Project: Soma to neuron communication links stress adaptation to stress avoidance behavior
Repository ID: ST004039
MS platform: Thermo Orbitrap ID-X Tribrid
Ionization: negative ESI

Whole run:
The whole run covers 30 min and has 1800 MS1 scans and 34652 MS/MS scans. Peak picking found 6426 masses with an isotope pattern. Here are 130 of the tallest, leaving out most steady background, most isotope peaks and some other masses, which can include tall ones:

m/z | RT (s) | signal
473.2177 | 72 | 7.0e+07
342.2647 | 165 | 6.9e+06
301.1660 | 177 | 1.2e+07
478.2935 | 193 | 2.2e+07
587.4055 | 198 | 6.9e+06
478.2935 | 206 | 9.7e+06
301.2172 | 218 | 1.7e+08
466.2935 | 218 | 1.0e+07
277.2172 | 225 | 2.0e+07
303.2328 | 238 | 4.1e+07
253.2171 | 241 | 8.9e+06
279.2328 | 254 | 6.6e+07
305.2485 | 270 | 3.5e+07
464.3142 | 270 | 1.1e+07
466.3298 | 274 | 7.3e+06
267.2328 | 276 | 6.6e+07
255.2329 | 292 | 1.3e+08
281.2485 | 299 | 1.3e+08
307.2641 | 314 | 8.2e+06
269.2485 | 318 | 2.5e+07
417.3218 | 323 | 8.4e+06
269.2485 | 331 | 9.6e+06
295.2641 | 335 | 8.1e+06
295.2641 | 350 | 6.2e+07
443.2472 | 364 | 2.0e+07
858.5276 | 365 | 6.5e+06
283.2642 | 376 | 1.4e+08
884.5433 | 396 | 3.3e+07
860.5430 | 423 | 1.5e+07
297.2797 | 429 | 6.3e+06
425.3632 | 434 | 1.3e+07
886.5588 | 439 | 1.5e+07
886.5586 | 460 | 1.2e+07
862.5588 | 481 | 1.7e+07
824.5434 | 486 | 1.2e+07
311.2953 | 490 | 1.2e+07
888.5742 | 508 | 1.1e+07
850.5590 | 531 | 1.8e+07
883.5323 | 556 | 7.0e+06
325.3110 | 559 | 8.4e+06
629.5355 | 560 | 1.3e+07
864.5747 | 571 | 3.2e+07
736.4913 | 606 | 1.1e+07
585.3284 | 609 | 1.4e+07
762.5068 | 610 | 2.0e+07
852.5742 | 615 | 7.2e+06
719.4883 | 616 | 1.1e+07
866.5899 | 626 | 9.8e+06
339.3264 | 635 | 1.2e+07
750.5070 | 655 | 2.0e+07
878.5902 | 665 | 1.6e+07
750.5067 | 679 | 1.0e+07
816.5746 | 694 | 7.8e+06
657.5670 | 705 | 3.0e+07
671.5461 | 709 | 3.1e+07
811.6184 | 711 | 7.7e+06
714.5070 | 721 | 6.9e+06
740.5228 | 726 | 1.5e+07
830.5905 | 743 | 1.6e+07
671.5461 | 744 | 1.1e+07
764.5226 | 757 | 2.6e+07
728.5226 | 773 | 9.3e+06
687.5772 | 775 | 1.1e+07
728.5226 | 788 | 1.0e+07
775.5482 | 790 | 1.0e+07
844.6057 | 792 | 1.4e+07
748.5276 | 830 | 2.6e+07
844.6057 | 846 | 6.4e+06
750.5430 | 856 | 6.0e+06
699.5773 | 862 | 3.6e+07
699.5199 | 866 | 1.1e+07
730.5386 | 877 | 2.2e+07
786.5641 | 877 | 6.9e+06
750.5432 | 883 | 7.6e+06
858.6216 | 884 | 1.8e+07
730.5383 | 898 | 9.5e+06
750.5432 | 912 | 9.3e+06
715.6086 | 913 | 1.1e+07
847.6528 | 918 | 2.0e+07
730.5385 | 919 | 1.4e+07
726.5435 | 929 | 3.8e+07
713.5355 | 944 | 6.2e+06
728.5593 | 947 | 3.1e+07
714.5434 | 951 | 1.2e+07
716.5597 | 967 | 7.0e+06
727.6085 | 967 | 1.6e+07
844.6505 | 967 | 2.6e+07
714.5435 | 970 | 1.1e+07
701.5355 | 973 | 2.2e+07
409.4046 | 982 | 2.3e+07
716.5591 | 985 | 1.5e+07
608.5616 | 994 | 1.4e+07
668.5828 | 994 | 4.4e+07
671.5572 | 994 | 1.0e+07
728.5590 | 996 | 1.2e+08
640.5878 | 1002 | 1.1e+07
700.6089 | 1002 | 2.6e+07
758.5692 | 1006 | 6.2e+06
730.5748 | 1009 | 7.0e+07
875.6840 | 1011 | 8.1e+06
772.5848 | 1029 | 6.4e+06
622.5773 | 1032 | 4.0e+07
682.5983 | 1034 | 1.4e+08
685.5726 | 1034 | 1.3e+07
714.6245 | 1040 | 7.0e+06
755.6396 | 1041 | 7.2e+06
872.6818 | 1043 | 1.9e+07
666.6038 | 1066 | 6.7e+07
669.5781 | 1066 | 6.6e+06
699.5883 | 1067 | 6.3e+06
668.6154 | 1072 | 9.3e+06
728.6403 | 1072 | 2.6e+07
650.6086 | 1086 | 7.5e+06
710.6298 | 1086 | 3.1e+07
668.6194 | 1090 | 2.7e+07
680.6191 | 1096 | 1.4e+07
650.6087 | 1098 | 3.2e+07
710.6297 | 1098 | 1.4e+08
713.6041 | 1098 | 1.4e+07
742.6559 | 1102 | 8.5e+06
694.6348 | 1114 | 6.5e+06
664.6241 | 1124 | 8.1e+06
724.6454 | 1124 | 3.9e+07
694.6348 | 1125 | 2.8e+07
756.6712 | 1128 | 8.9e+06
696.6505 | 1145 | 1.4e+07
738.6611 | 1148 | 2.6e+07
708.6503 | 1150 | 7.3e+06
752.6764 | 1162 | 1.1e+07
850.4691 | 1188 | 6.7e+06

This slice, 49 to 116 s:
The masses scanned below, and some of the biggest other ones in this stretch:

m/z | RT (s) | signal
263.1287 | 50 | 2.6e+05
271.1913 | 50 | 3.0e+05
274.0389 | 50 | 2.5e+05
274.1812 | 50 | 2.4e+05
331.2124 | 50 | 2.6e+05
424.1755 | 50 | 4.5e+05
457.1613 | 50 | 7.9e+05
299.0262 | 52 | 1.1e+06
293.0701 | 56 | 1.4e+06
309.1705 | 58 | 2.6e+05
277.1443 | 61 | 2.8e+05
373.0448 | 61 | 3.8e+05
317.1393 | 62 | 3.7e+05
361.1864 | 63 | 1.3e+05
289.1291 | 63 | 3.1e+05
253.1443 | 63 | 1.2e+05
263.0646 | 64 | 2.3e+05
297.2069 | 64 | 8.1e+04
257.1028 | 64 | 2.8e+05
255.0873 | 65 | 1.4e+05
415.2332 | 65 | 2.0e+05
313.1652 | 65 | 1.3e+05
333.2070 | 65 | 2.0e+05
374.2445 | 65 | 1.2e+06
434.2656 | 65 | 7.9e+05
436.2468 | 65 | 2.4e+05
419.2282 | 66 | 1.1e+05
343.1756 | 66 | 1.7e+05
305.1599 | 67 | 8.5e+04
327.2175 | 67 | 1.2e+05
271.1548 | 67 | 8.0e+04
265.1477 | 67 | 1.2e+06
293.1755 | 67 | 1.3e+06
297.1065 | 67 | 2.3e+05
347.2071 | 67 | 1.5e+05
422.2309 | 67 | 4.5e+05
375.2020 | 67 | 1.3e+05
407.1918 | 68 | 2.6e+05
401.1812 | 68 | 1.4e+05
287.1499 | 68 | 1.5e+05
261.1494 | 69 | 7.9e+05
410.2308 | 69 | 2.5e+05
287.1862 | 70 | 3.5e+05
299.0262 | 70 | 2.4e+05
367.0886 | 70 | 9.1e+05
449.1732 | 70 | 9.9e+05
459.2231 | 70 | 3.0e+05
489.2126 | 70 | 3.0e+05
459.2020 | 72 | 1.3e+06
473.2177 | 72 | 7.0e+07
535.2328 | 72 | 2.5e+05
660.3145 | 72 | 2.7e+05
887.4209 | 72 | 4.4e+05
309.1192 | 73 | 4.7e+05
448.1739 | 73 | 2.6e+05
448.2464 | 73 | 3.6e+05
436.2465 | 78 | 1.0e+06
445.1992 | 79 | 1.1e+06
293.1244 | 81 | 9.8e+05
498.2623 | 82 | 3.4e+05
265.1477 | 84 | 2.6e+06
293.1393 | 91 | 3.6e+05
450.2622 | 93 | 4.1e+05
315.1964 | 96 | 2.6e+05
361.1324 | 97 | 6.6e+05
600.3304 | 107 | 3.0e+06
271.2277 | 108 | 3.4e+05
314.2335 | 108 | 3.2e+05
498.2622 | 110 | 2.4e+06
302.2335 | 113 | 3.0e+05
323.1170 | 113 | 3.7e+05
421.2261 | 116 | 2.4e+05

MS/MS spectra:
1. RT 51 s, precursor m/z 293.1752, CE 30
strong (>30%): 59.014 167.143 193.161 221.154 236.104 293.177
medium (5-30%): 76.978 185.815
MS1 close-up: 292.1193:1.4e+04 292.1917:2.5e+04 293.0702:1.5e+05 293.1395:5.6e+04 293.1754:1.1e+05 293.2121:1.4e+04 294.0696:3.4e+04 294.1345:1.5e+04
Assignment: Best ion formula, uncertain: C17H25O4-. The spectrum may be mixed.

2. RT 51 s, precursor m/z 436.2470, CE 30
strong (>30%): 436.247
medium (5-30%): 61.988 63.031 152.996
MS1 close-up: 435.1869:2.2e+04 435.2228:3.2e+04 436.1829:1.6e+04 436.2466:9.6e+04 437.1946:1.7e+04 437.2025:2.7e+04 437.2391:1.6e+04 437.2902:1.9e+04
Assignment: Best ion formula, uncertain: C20H39NO7P-. A better scan would help confirm this. Estimated probability 0.72.
Fragment ions: 152.996: C3H6O5P-; 436.247: precursor

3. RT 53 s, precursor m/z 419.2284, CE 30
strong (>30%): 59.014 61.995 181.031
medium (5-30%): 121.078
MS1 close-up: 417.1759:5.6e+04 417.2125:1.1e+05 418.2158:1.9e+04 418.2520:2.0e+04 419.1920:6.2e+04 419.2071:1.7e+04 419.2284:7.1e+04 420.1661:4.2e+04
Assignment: Best ion formula, uncertain: C20H35O9-. A better scan would help confirm this. Estimated probability 0.79. The spectrum may be mixed.
Fragment ions: 59.014: C2H3O2-

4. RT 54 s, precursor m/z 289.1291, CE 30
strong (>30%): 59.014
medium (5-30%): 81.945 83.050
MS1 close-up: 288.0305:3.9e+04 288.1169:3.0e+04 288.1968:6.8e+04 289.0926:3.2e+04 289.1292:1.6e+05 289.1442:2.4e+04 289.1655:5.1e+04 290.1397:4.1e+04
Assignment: Ion formula C13H21O7-; adduct and structure open. Estimated probability 0.90.
Fragment ions: 59.014: C2H3O2-; 83.050: C5H7O-

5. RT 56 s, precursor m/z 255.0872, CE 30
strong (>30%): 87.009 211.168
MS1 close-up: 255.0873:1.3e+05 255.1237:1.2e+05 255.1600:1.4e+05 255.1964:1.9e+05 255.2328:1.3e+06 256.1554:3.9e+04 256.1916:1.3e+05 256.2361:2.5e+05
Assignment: Ion formula C12H15O6-; adduct and structure open. A better scan would help confirm this. Estimated probability 0.90. The spectrum may be mixed.
Fragment ions: 87.009: C3H3O3-

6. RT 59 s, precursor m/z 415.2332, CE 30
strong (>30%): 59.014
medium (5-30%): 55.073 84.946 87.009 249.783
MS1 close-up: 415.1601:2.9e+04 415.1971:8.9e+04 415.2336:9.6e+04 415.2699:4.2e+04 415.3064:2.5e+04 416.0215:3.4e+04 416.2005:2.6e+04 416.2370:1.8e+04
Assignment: Ion formula C21H35O8-; adduct and structure open. Estimated probability 0.94.
Fragment ions: 59.014: C2H3O2-; 87.009: C3H3O3-

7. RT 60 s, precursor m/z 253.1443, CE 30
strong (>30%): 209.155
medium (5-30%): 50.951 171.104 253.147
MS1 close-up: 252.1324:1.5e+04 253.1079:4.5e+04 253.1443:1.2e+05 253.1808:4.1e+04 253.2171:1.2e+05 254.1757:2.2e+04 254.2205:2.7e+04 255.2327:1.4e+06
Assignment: Ion formula C14H21O4-; adduct and structure open. Estimated probability 0.93.
Fragment ions: 209.155: C13H21O2- loss of CO2; 253.147: precursor

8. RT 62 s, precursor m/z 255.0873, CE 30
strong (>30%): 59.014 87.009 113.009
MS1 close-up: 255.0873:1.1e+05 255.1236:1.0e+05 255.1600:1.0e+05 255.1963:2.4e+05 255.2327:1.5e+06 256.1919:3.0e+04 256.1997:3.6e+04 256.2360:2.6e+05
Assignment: Ion formula C12H15O6-; adduct and structure open. Estimated probability 0.98.
Fragment ions: 59.014: C2H3O2-; 87.009: C3H3O3-

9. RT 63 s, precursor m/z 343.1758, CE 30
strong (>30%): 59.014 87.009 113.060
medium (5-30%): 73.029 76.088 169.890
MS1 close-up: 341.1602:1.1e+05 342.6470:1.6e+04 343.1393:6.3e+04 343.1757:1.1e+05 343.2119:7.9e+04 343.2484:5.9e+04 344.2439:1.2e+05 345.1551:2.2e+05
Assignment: Ion formula C17H27O7-; adduct and structure open. Estimated probability 0.98.
Fragment ions: 59.014: C2H3O2-; 73.029: C3H5O2-; 87.009: C3H3O3-; 113.060: C6H9O2-

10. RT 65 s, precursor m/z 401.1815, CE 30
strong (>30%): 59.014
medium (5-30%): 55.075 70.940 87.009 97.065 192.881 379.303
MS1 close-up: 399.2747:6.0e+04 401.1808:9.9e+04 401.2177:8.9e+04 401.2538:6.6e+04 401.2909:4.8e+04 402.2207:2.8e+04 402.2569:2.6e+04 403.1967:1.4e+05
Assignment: Ion formula C19H29O9-; adduct and structure open. Estimated probability 0.98.
Fragment ions: 59.014: C2H3O2-; 87.009: C3H3O3-; 97.065: C6H9O-

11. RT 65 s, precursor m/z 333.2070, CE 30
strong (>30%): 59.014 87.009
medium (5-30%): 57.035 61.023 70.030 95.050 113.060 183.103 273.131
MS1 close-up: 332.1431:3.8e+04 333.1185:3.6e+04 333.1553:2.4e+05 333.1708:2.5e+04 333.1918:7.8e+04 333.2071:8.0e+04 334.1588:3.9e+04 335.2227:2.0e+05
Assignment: Ion formula C20H29O4-; adduct and structure open. Estimated probability 0.99.
Fragment ions: 57.035: C3H5O-; 59.014: C2H3O2-; 87.009: C3H3O3-; 95.050: C6H7O-; 113.060: C6H9O2-; 183.103: C10H15O3-

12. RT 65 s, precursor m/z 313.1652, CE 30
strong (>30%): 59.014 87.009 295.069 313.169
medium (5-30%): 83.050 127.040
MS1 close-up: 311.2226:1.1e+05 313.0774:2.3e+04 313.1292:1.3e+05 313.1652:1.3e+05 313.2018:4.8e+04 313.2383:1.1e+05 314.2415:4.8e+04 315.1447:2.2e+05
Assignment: Ion formula C16H25O6-; adduct and structure open. Estimated probability 0.92.
Fragment ions: 59.014: C2H3O2-; 83.050: C5H7O-; 87.009: C3H3O3-; 127.040: C6H7O3-; 313.169: precursor

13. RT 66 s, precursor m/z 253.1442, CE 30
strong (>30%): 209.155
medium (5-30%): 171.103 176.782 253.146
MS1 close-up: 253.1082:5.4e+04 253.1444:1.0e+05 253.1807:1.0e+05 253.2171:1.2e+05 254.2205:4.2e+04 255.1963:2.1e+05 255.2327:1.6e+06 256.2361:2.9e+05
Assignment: Ion formula C14H21O4-; adduct and structure open. Estimated probability 1.00.
Fragment ions: 171.103: C9H15O3- loss of C5H6O; 209.155: C13H21O2- loss of CO2; 253.146: precursor

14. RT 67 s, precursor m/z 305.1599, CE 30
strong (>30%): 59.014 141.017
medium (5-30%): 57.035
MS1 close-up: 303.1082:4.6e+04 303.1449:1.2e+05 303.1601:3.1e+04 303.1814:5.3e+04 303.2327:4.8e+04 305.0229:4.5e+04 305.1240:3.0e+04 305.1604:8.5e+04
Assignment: Ion formula C14H25O7-; adduct and structure open. Another ion of the same compound would help confirm this. Estimated probability 0.97.
Fragment ions: 57.035: C3H5O-; 59.014: C2H3O2-

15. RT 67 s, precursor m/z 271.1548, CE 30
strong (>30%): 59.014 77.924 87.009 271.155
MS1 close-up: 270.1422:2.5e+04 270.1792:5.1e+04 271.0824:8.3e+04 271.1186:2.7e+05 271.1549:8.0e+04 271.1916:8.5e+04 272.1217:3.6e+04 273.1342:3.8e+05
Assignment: Ion formula C14H23O5-; adduct and structure open. Estimated probability 0.90.
Fragment ions: 59.014: C2H3O2-; 87.009: C3H3O3-; 271.155: precursor
Chance of each structure for C14H26O6 [M-H-H2O]-: 0.10 dipentyl 2,3-dihydroxybutanedioate, CCCCCOC(=O)C(O)C(O)C(=O)OCCCCC; 0.90 none of these

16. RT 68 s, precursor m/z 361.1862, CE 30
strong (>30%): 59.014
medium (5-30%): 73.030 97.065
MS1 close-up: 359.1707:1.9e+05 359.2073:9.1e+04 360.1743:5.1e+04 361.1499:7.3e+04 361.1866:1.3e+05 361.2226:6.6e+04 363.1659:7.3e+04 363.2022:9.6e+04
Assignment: Ion formula C17H29O8-; adduct and structure open. Estimated probability 0.99.
Fragment ions: 59.014: C2H3O2-; 73.030: C3H5O2-; 97.065: C6H9O-

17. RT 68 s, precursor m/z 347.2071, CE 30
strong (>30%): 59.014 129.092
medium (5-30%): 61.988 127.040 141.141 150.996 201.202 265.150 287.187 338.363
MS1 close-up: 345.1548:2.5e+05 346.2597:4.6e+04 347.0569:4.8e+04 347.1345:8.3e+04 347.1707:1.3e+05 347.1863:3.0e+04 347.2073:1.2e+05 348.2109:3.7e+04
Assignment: Ion formula C17H31O7-; adduct and structure open. Estimated probability 0.99.
Fragment ions: 59.014: C2H3O2-; 127.040: C6H7O3-; 129.092: C7H13O2-; 287.187: C15H27O5- loss of C2H4O2

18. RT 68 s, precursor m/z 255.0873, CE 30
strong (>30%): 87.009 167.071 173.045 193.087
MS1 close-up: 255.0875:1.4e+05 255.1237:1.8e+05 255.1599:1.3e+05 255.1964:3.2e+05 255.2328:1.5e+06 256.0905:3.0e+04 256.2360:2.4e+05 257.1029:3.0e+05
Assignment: Ion formula C12H15O6-; adduct and structure open. Estimated probability 0.97.
Fragment ions: 87.009: C3H3O3-; 167.071: C9H11O3- loss of C3H4O3; 173.045: C7H9O5- loss of C5H6O; 193.087: C11H13O3- loss of CH2O3

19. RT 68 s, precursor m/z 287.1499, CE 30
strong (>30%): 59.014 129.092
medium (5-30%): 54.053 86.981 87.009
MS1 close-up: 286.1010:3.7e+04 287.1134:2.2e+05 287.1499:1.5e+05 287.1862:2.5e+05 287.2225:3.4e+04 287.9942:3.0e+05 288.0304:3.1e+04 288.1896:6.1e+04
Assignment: Ion formula C14H23O6-; adduct and structure open. Estimated probability 0.98.
Fragment ions: 59.014: C2H3O2-; 87.009: C3H3O3-; 129.092: C7H13O2-

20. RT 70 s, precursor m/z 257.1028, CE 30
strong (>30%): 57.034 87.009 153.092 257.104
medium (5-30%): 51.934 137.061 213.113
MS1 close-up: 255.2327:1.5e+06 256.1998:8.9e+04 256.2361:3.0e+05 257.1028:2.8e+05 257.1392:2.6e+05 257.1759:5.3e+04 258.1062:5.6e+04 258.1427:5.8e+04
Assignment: Ion formula C12H17O6-; adduct and structure open. Estimated probability 0.99.
Fragment ions: 57.034: C3H5O-; 87.009: C3H3O3-; 137.061: C8H9O2-; 153.092: C9H13O2-; 213.113: C11H17O4- loss of CO2; 257.104: precursor

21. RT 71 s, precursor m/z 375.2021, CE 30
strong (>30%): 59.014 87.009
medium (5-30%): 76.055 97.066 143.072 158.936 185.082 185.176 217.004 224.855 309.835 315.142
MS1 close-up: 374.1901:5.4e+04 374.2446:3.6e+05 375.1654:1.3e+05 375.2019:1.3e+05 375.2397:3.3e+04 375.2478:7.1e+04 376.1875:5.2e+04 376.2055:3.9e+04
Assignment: Ion formula C18H31O8-; adduct and structure open. Another ion of the same compound would help confirm this. Estimated probability 0.91.
Fragment ions: 59.014: C2H3O2-; 87.009: C3H3O3-; 97.066: C6H9O-; 143.072: C7H11O3-; 185.082: C9H13O4-

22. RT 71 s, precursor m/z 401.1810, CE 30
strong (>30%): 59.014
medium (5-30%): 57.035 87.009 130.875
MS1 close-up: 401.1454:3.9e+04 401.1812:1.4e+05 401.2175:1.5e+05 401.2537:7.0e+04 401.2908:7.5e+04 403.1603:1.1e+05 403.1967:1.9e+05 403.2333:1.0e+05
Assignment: Ion formula C19H29O9-; adduct and structure open. Estimated probability 0.99.
Fragment ions: 57.035: C3H5O-; 59.014: C2H3O2-; 87.009: C3H3O3-

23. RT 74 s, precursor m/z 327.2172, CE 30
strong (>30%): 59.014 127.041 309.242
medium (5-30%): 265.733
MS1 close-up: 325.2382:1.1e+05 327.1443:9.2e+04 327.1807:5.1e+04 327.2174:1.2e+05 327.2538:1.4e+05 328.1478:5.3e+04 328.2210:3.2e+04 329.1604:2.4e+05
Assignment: Ion formula C18H31O5-; adduct and structure open. Estimated probability 0.94.
Fragment ions: 59.014: C2H3O2-; 127.041: C6H7O3-

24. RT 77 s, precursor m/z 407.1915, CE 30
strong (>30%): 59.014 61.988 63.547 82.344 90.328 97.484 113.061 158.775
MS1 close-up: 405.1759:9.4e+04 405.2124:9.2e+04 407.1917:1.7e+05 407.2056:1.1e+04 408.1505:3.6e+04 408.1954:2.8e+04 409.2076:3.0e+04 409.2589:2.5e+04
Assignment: Best ion formula, uncertain: C18H31O10-. Much of the strong signal is not assigned to this ion.

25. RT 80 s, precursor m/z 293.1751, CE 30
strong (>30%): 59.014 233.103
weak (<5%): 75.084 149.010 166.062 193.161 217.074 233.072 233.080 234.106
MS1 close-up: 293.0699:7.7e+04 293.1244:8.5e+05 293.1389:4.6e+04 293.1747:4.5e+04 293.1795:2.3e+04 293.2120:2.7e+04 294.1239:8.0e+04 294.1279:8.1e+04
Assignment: Ion formula C17H25O4-; adduct and structure open. A better scan would help confirm this. Estimated probability 0.95. The spectrum may be mixed.
Fragment ions: 59.014: C2H3O2-
Chance of each structure for C17H26O4 [M-H]-: 0.07 (3,5-ditert-butyl-4-hydroxyphenyl) 3-hydroxypropanoate, CC(C)(C)c1cc(OC(=O)CCO)cc(C(C)(C)C)c1O; 0.05 CCOC(=O)Oc1cc(C(C)(C)C)c(O)c(C(C)(C)C)c1 (in silico); 0.88 none of these

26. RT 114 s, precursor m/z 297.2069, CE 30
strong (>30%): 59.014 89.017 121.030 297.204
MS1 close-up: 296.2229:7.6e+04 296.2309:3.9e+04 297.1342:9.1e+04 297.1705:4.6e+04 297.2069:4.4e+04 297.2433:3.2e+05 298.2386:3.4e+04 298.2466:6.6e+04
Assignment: Ion formula C17H29O4-; adduct and structure open. Estimated probability 0.90.
Fragment ions: 59.014: C2H3O2-; 121.030: C7H5O2-; 297.204: precursor

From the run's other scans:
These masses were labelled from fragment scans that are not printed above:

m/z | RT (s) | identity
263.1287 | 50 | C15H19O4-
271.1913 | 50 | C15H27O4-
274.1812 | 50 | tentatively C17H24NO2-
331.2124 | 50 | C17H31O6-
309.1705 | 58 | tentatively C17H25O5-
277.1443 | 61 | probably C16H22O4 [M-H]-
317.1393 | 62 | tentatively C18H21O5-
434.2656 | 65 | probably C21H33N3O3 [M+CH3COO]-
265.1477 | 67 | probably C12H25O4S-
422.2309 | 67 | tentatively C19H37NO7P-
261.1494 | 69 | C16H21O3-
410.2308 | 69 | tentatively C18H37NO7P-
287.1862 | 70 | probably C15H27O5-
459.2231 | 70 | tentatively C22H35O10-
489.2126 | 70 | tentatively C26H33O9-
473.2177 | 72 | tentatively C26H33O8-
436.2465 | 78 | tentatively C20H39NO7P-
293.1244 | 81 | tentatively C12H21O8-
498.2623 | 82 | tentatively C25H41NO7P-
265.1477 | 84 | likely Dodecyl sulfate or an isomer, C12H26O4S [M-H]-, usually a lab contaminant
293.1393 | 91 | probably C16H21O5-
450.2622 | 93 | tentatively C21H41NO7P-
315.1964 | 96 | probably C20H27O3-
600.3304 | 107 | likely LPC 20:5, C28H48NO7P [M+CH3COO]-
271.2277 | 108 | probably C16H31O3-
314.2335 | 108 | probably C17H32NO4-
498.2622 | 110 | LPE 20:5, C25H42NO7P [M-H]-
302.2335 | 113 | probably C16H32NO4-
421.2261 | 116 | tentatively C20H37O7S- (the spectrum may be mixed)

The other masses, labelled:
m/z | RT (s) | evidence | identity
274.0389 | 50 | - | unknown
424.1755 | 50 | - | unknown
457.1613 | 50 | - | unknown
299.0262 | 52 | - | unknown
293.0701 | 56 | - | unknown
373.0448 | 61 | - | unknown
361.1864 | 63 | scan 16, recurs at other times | C17H29O8- (perhaps background, or a peak's tail)
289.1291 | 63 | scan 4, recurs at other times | C13H21O7- (perhaps background, or a peak's tail)
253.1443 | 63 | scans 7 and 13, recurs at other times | C14H21O4- (perhaps background, or a peak's tail)
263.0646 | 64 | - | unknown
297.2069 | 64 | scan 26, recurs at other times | C17H29O4- (perhaps background, or a peak's tail)
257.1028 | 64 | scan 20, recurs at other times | C12H17O6- (perhaps background, or a peak's tail)
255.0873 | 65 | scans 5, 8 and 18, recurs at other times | probably C12H15O6- (the spectrum may be mixed) (perhaps background, or a peak's tail)
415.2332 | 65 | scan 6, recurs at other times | C21H35O8- (perhaps background, or a peak's tail)
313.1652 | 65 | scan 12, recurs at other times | C16H25O6- (perhaps background, or a peak's tail)
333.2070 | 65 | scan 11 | C20H29O4-
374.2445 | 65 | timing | probably [M-H]- of the molecule that gives 434.2656 (C21H33N3O3)
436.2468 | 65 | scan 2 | tentatively C20H39NO7P-
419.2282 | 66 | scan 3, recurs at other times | tentatively C20H35O9- (the spectrum may be mixed) (perhaps background, or a peak's tail)
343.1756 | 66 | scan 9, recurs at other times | C17H27O7- (perhaps background, or a peak's tail)
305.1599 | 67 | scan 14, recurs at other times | probably C14H25O7- (perhaps background, or a peak's tail)
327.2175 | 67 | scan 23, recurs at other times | C18H31O5- (perhaps background, or a peak's tail)
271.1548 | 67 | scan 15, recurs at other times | C14H23O5- (perhaps background, or a peak's tail)
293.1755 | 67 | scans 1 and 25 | tentatively C17H25O4- (the spectrum may be mixed)
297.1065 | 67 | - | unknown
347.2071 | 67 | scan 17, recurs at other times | C17H31O7- (perhaps background, or a peak's tail)
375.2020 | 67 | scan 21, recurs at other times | probably C18H31O8- (perhaps background, or a peak's tail)
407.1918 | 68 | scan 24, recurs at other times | tentatively C18H31O10- (the spectrum may be mixed) (perhaps background, or a peak's tail)
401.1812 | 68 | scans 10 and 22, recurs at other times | C19H29O9- (perhaps background, or a peak's tail)
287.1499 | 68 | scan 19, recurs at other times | C14H23O6- (perhaps background, or a peak's tail)
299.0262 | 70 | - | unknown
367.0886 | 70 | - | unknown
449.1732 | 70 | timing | probably [M+Cl]- of the molecule that gives 473.2177 (tentatively C24H30O6)
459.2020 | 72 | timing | probably [M+HCOO]- of the molecule that gives 473.2177 (tentatively C24H30O6)
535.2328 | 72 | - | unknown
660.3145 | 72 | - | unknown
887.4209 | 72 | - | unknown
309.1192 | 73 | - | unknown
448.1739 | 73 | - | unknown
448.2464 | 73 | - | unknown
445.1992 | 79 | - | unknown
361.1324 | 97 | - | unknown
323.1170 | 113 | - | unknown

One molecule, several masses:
- At 65 s, 2 masses probably come from one molecule, C21H33N3O3: 434.2656 [M+CH3COO]- and 374.2445 [M-H]-.
- At 72 s, 3 masses probably come from one molecule, C24H30O6: 473.2177 [M+CH3COO]-, 459.2020 [M+HCOO]- and 449.1732 [M+Cl]-.